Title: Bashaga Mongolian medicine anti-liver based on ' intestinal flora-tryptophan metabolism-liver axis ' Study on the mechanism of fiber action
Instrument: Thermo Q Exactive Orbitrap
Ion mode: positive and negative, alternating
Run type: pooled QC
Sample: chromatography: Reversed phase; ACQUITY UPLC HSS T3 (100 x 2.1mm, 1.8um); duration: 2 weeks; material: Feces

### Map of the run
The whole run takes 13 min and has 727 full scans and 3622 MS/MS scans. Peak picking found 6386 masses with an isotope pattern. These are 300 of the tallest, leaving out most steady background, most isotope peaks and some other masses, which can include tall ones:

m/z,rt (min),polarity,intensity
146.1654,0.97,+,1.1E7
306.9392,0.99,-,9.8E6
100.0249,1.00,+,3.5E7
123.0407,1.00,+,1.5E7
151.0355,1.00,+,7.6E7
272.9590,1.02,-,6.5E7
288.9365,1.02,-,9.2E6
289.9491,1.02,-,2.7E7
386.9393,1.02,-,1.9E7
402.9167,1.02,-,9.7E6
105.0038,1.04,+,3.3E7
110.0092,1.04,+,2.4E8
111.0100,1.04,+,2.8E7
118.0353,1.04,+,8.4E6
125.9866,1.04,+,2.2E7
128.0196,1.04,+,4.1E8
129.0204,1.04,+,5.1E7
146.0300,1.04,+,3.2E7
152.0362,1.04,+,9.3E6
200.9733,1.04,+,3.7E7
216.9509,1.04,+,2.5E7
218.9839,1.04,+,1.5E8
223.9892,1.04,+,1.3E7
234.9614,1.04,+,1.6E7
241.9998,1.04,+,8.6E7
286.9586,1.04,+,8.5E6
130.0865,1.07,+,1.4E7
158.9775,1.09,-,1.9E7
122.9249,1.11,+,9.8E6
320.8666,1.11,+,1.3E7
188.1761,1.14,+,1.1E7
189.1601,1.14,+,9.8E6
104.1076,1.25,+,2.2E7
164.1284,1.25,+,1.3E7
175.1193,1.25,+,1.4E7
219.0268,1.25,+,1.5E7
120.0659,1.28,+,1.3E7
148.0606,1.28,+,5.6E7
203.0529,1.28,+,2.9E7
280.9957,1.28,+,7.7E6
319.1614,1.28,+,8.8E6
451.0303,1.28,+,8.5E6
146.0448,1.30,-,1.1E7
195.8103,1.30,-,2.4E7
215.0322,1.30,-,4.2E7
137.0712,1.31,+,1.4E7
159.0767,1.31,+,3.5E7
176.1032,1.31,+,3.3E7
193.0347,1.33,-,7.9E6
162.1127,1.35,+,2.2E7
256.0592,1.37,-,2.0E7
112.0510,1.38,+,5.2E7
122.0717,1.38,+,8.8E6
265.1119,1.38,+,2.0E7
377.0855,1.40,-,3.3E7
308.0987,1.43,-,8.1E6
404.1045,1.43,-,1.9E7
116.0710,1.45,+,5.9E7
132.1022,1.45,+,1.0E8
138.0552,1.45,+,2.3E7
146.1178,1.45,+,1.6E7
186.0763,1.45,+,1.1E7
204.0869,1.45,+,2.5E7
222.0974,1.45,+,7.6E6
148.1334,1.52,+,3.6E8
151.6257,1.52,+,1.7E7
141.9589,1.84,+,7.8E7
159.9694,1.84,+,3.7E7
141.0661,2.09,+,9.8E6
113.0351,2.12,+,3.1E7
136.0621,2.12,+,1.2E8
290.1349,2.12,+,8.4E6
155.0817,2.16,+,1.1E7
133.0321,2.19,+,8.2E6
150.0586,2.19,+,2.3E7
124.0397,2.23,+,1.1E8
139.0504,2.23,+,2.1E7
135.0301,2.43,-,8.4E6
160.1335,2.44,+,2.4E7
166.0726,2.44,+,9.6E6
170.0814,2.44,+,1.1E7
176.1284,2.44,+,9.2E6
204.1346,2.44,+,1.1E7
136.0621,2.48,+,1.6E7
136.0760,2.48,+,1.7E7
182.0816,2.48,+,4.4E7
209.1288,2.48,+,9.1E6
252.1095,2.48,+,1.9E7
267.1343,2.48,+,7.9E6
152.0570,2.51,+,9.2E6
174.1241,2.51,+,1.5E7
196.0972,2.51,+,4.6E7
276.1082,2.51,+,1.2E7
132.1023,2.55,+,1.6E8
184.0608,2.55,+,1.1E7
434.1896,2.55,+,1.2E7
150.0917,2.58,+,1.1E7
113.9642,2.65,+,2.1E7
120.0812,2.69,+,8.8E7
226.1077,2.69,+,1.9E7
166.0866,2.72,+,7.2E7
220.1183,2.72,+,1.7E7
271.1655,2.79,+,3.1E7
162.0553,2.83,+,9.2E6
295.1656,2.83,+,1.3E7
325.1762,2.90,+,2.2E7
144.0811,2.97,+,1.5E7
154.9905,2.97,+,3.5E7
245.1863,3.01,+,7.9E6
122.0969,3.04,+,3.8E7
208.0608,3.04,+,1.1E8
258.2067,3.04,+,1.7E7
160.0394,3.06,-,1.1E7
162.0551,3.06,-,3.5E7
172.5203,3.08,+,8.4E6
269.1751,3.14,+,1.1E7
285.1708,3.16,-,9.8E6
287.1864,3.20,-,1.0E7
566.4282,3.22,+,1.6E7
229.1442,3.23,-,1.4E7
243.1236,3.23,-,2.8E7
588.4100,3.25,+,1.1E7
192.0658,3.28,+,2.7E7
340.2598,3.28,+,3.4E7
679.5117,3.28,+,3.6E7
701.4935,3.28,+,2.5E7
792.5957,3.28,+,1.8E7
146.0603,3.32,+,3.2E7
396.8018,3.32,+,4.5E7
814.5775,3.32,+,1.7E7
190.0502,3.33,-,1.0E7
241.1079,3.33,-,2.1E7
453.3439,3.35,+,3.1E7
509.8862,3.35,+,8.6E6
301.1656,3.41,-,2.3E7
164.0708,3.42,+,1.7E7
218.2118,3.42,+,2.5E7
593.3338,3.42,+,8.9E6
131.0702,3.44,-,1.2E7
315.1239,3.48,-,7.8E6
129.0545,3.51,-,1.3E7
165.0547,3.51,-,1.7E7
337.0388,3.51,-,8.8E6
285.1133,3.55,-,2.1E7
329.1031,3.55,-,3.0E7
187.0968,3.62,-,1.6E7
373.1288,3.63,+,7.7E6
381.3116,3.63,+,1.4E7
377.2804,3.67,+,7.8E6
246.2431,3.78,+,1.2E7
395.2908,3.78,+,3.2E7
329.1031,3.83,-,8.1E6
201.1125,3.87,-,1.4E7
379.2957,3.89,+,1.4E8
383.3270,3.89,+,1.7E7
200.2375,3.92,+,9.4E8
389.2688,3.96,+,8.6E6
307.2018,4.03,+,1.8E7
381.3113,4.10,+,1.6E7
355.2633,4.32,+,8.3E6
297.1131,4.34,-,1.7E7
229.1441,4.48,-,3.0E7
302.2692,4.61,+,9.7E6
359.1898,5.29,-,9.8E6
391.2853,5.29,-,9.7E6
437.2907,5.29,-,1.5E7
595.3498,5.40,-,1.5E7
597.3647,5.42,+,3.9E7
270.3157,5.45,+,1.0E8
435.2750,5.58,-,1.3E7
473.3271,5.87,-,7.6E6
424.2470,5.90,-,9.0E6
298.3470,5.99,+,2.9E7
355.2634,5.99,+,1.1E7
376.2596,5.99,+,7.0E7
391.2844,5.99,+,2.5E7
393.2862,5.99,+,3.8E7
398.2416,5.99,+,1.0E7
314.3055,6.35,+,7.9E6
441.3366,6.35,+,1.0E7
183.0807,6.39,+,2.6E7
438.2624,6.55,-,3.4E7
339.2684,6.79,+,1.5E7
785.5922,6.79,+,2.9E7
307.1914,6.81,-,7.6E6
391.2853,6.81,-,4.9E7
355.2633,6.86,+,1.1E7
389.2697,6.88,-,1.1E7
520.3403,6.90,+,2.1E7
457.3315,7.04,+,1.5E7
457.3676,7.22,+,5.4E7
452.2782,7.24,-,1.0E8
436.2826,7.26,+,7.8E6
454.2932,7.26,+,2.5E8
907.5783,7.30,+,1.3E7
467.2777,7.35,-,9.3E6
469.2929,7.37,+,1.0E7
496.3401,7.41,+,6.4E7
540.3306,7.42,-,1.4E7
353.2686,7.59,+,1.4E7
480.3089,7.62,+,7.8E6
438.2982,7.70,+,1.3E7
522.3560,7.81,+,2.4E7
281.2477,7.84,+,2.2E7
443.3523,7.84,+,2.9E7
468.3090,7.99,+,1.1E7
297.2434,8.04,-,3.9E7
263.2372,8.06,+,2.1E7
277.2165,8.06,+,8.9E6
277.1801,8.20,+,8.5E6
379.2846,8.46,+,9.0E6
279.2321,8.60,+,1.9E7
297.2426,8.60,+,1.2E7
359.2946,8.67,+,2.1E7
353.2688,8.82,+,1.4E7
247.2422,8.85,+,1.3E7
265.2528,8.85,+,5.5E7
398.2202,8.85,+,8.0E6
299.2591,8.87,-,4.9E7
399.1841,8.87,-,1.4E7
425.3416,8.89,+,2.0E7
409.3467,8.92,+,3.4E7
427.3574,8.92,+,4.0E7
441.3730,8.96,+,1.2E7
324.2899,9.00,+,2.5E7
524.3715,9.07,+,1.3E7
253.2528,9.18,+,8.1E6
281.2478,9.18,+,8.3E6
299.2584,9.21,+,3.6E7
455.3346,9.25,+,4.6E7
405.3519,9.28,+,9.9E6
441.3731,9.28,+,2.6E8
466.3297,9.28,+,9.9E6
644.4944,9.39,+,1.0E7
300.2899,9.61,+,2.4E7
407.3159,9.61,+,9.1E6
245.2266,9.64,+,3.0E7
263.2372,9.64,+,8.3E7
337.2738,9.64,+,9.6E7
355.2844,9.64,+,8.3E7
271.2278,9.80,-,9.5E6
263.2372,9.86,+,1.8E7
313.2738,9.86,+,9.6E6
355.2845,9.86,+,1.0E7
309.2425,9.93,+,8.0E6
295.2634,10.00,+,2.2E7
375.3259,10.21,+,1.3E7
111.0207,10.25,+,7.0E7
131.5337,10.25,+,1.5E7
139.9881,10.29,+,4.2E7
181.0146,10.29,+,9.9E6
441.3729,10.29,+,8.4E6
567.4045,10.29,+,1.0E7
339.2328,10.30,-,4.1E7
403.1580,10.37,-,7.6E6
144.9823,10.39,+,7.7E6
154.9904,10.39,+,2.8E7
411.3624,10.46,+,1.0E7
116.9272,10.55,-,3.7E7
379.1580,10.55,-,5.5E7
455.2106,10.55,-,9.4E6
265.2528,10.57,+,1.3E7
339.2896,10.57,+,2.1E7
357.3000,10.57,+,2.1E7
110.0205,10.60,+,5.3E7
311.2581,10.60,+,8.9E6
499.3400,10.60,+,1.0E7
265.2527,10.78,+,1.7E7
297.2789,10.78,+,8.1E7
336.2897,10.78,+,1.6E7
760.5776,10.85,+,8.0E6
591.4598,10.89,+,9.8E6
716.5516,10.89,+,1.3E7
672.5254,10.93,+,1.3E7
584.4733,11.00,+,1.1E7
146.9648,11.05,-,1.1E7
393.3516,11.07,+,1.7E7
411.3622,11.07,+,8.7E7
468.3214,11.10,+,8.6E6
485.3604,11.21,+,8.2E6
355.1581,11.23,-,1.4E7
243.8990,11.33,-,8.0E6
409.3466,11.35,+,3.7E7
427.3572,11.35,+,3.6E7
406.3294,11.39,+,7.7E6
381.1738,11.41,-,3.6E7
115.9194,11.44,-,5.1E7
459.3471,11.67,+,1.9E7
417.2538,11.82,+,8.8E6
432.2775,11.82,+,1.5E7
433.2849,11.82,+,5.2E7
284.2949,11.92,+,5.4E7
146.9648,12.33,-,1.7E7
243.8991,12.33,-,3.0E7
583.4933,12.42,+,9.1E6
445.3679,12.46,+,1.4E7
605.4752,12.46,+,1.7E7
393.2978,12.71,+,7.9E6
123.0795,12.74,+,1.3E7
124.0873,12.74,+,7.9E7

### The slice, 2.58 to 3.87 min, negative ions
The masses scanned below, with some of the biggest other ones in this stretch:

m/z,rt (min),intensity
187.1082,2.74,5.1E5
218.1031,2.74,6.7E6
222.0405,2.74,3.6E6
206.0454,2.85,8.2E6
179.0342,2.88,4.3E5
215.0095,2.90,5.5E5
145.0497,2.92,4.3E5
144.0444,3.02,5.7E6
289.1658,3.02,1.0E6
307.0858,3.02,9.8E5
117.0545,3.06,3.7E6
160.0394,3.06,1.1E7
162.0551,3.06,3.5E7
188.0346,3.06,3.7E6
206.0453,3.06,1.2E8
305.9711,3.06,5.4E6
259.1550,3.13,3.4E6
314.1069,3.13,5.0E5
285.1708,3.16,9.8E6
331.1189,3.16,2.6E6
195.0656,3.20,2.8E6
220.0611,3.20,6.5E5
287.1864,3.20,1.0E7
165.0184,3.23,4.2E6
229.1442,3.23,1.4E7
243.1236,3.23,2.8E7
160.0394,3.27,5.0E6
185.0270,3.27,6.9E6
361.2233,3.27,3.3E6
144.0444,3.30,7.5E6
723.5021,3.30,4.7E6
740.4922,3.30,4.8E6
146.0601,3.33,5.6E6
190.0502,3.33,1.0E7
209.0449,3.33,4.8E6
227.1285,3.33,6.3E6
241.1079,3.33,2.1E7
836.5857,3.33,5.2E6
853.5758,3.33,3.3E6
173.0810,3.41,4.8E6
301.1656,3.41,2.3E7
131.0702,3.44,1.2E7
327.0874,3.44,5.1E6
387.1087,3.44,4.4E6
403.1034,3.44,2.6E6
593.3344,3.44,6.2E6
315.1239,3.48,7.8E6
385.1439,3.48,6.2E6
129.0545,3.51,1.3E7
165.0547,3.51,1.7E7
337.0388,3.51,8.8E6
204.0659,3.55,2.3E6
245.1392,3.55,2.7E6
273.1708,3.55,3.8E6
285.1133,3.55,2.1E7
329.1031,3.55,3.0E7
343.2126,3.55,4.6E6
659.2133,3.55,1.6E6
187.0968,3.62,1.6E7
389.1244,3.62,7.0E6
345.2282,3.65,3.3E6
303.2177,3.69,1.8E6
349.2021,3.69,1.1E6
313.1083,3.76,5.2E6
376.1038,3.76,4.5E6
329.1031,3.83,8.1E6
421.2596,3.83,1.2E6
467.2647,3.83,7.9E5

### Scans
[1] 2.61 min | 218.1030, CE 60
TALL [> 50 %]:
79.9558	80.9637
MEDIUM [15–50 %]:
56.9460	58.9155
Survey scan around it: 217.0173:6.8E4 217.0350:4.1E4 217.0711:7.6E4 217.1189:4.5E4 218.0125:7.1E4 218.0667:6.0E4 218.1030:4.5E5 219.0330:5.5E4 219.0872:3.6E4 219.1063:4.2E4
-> Best ion formula, uncertain: C9H16NO5-. This scan alone may not settle the call. Much of the strong signal is not assigned to this ion.

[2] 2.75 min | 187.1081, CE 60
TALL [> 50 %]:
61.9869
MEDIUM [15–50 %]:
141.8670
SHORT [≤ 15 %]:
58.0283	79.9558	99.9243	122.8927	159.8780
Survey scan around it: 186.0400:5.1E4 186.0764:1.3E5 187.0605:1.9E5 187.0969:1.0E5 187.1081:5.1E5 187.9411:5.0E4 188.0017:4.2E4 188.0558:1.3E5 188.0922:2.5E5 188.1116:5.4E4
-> Reads as inorganic or metal-containing ion. (p = 0.80)

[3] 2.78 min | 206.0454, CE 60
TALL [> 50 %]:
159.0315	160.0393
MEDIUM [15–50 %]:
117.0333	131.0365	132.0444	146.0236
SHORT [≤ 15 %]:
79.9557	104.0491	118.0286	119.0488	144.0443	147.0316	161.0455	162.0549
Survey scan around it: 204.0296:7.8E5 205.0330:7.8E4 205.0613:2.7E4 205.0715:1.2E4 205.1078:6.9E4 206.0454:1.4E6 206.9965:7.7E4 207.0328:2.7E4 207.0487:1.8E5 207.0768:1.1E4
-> Best ion formula, uncertain: C10H8NO4-.

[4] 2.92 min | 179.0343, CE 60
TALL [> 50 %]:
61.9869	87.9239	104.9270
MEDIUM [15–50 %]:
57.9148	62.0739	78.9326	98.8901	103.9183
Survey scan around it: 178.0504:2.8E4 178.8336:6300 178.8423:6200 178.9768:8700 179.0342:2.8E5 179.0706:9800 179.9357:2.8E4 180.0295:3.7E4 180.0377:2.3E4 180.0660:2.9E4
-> Reads as inorganic or metal-containing ion. (p = 0.80)

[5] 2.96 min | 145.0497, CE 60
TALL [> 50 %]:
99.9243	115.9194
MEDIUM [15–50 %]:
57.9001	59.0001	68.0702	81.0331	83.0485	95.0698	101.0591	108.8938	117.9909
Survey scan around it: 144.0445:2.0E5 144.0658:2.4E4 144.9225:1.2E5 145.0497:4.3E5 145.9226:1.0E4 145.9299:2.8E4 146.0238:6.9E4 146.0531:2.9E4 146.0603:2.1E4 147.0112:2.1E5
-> Best ion formula, uncertain: C6H9O4-. Much of the strong signal is not assigned to this ion.

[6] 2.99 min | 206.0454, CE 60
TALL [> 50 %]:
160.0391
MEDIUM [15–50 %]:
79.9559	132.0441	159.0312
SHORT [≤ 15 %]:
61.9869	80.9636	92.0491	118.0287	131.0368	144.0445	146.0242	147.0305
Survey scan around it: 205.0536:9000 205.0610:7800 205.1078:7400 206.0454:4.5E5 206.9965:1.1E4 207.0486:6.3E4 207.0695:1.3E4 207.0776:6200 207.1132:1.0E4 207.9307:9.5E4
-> Best ion formula, uncertain: C10H8NO4-.

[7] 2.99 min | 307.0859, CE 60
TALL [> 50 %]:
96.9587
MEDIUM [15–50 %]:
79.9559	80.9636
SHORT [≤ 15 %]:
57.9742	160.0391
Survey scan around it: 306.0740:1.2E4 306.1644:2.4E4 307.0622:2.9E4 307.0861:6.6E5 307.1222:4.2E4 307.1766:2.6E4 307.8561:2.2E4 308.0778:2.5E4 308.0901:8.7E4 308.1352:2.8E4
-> Composition C12H19O7S-; not identified further. This scan alone may not settle the call.

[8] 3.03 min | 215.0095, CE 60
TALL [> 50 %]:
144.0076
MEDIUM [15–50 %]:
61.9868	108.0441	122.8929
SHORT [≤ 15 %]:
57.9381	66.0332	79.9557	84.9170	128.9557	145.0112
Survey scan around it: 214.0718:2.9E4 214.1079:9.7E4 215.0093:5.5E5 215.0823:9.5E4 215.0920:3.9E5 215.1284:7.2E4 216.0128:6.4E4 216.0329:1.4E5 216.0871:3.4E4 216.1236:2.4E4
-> Reads as inorganic or metal-containing ion. (p = 0.80) The spectrum may be mixed.

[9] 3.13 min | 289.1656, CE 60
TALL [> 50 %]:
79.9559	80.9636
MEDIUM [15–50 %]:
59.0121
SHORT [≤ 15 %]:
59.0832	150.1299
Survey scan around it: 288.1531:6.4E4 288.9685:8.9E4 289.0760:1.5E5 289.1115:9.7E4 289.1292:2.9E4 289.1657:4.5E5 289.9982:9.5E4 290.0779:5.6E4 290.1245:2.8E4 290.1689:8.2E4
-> Best ion formula, uncertain: C14H25O6-. This scan alone may not settle the call. Much of the strong signal is not assigned to this ion.

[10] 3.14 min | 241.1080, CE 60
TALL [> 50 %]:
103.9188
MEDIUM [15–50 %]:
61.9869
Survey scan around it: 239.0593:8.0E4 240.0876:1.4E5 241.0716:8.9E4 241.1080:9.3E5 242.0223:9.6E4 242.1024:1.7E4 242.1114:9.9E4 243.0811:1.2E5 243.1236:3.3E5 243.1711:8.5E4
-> Reads as inorganic or metal-containing ion. (p = 0.80)

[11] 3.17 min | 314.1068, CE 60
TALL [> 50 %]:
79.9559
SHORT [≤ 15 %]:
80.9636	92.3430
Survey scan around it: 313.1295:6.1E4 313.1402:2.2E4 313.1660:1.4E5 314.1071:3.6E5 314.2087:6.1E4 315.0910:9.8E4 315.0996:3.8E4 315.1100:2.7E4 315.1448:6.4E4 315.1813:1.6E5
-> Best ion formula, uncertain: C14H20NO5S-. This scan alone may not settle the call.

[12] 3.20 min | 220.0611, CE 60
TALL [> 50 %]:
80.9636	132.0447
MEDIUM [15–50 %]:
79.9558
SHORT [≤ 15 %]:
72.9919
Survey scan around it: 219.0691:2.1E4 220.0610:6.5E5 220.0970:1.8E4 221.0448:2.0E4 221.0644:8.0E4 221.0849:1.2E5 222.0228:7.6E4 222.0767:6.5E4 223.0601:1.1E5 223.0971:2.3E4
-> Best ion formula, uncertain: C11H10NO4-. This scan alone may not settle the call.

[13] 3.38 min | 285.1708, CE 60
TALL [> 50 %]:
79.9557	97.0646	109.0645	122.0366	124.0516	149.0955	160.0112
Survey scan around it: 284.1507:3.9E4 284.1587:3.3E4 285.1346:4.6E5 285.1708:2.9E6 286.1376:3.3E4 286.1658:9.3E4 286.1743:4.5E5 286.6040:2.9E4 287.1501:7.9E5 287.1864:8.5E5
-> Best ion formula, uncertain: C15H25O5-.

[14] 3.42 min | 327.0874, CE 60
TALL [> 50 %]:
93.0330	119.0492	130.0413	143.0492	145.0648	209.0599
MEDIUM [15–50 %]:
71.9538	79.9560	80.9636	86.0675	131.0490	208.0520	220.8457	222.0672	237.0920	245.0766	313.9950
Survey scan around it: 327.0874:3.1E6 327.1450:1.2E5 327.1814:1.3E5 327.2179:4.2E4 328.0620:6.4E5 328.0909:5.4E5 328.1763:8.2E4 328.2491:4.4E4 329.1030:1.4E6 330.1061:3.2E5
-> Likely formula C18H16O6 ([M-H]-, ion C18H15O6-).

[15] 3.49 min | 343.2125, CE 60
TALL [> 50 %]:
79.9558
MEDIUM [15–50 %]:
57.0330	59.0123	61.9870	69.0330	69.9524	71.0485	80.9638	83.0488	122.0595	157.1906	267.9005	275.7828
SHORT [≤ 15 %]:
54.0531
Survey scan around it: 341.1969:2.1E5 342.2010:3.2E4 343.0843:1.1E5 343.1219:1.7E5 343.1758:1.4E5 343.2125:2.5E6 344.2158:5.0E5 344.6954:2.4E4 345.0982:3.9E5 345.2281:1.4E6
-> Best ion formula, uncertain: C18H31O6-. This spectrum alone may not be enough to confirm it. Much of the strong signal is not assigned to this ion.

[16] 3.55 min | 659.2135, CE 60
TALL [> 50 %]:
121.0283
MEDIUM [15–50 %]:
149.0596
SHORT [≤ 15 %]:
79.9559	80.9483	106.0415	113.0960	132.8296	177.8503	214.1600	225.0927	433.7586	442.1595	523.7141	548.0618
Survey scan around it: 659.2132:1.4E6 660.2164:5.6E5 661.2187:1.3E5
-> Best ion formula, uncertain: C36H35O12-.

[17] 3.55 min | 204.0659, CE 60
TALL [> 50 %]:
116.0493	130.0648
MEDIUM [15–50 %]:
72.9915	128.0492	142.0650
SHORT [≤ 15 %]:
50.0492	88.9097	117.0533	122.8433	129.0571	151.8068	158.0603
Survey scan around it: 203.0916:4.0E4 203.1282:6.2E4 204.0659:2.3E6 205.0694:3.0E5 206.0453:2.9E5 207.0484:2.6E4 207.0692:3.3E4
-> Composition C11H10NO3-; not identified further.

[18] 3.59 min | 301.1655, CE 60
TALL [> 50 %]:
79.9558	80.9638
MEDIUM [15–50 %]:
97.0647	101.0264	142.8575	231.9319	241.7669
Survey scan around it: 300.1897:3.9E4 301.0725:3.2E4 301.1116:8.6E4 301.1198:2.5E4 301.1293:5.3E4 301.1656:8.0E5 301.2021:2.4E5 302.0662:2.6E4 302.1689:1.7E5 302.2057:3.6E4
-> Composition C15H25O6-; not identified further. This scan alone may not settle the call. Much of the strong signal is not assigned to this ion.

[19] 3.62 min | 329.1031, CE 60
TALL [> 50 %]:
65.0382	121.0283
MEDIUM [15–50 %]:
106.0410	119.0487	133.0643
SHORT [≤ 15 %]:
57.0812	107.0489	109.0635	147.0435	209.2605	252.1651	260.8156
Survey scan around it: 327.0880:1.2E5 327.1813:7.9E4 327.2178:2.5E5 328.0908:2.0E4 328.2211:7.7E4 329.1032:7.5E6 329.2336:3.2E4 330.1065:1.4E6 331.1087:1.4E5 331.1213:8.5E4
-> Best ion formula, uncertain: C18H17O6-.

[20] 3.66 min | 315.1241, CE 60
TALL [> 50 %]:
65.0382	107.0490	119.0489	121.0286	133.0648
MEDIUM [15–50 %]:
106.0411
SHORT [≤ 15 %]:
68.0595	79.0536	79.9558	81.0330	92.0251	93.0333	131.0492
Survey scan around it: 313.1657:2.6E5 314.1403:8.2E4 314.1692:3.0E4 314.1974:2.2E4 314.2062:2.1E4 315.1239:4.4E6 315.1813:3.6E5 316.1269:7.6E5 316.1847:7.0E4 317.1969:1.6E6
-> Composition C18H19O5-; not identified further.

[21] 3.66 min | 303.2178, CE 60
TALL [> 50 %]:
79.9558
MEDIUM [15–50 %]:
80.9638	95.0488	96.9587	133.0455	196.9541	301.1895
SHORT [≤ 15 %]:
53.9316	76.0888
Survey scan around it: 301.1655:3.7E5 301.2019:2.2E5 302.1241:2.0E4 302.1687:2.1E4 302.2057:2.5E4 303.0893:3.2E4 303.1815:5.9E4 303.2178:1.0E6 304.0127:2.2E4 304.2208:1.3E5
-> Best ion formula, uncertain: C16H31O5-. This scan alone may not settle the call. Much of the strong signal is not assigned to this ion.

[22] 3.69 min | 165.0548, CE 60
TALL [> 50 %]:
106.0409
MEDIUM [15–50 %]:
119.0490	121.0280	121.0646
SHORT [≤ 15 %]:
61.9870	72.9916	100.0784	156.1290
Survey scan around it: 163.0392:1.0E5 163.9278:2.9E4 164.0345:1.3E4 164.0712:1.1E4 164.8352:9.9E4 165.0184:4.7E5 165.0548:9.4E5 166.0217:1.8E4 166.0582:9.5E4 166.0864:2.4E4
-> Mass differences fit CO2 to 121.0646, CH2O2 to 119.0490. No formula scored well. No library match.

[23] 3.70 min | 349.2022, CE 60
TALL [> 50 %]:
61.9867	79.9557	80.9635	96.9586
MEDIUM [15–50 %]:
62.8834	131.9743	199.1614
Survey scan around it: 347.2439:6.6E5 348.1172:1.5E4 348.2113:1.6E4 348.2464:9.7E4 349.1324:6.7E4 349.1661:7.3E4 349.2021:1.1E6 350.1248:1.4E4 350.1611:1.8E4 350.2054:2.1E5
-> Best ion formula, uncertain: C20H29O5-. This scan alone may not settle the call. Much of the strong signal is not assigned to this ion.

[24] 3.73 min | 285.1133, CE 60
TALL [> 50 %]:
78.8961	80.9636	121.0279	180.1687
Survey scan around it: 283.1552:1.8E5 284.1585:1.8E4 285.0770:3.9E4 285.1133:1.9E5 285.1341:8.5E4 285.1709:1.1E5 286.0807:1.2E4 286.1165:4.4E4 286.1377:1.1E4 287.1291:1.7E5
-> Best ion formula, uncertain: C17H17O4-. Much of the strong signal is not assigned to this ion. The spectrum may be mixed.

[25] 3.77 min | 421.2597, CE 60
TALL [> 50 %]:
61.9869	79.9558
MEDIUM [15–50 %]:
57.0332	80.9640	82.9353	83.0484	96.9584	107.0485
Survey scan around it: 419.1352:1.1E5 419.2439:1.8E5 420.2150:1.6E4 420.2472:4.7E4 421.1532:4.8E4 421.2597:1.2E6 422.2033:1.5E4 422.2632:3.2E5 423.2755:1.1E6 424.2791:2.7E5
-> Best ion formula, uncertain: C24H37O6-. This scan alone may not settle the call. Much of the strong signal is not assigned to this ion.

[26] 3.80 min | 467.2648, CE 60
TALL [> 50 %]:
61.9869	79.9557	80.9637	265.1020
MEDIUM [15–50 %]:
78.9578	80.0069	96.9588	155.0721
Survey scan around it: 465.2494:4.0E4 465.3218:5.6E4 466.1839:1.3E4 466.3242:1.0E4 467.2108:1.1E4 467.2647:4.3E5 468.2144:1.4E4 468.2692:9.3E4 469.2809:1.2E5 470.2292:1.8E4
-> Best ion formula, uncertain: C25H39O8-. This ion alone may not settle the call. Much of the strong signal is not assigned to this ion.

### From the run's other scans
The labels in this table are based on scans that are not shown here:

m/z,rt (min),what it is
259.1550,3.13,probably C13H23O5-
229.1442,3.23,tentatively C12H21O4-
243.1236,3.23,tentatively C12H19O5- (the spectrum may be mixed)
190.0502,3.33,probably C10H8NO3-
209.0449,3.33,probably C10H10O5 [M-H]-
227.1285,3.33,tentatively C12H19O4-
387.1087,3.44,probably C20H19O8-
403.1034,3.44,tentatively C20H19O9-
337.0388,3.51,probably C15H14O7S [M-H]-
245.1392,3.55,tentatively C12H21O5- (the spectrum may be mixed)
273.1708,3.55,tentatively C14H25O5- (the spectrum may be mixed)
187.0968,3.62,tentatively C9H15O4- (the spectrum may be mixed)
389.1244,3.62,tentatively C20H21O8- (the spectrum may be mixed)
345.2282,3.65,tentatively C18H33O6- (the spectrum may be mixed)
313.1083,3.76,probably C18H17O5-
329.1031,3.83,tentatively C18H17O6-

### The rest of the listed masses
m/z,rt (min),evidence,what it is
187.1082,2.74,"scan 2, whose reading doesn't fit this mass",unassigned
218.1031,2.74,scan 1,tentatively C9H16NO5- (the spectrum may be mixed)
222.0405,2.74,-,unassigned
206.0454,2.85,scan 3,tentatively C10H8NO4-
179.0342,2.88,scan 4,probably an inorganic or metal-containing ion
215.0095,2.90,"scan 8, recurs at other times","probably an inorganic or metal-containing ion (perhaps background, or a peak's tail)"
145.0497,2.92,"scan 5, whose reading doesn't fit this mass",unassigned
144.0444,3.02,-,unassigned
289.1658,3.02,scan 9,tentatively C14H25O6- (the spectrum may be mixed)
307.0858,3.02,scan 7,probably C12H19O7S-
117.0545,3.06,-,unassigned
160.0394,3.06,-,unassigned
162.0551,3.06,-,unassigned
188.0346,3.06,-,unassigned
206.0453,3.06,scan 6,tentatively C10H8NO4-
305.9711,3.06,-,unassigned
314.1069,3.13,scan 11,tentatively C14H20NO5S-
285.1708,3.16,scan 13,tentatively C15H25O5-
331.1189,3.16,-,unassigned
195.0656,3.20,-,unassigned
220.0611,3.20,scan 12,tentatively C11H10NO4-
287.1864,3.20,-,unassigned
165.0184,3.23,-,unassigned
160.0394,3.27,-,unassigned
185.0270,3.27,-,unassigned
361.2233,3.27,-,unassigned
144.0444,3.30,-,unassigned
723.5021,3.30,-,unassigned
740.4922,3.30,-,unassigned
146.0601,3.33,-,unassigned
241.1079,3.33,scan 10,probably an inorganic or metal-containing ion
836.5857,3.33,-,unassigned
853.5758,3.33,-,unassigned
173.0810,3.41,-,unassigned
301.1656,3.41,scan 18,probably C15H25O6- (the spectrum may be mixed)
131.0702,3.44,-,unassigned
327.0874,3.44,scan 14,probably C18H16O6 [M-H]-
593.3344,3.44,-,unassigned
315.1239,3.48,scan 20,probably C18H19O5-
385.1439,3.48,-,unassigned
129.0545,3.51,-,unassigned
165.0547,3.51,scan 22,unassigned
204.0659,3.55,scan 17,probably C11H10NO3-
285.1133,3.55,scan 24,tentatively C17H17O4- (the spectrum may be mixed)
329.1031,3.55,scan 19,tentatively C18H17O6-
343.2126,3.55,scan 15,tentatively C18H31O6- (the spectrum may be mixed)
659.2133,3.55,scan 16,tentatively C36H35O12-
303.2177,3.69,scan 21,tentatively C16H31O5- (the spectrum may be mixed)
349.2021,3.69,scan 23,tentatively C20H29O5- (the spectrum may be mixed)
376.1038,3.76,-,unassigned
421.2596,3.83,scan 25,tentatively C24H37O6- (the spectrum may be mixed)
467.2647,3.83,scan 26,tentatively C25H39O8- (the spectrum may be mixed)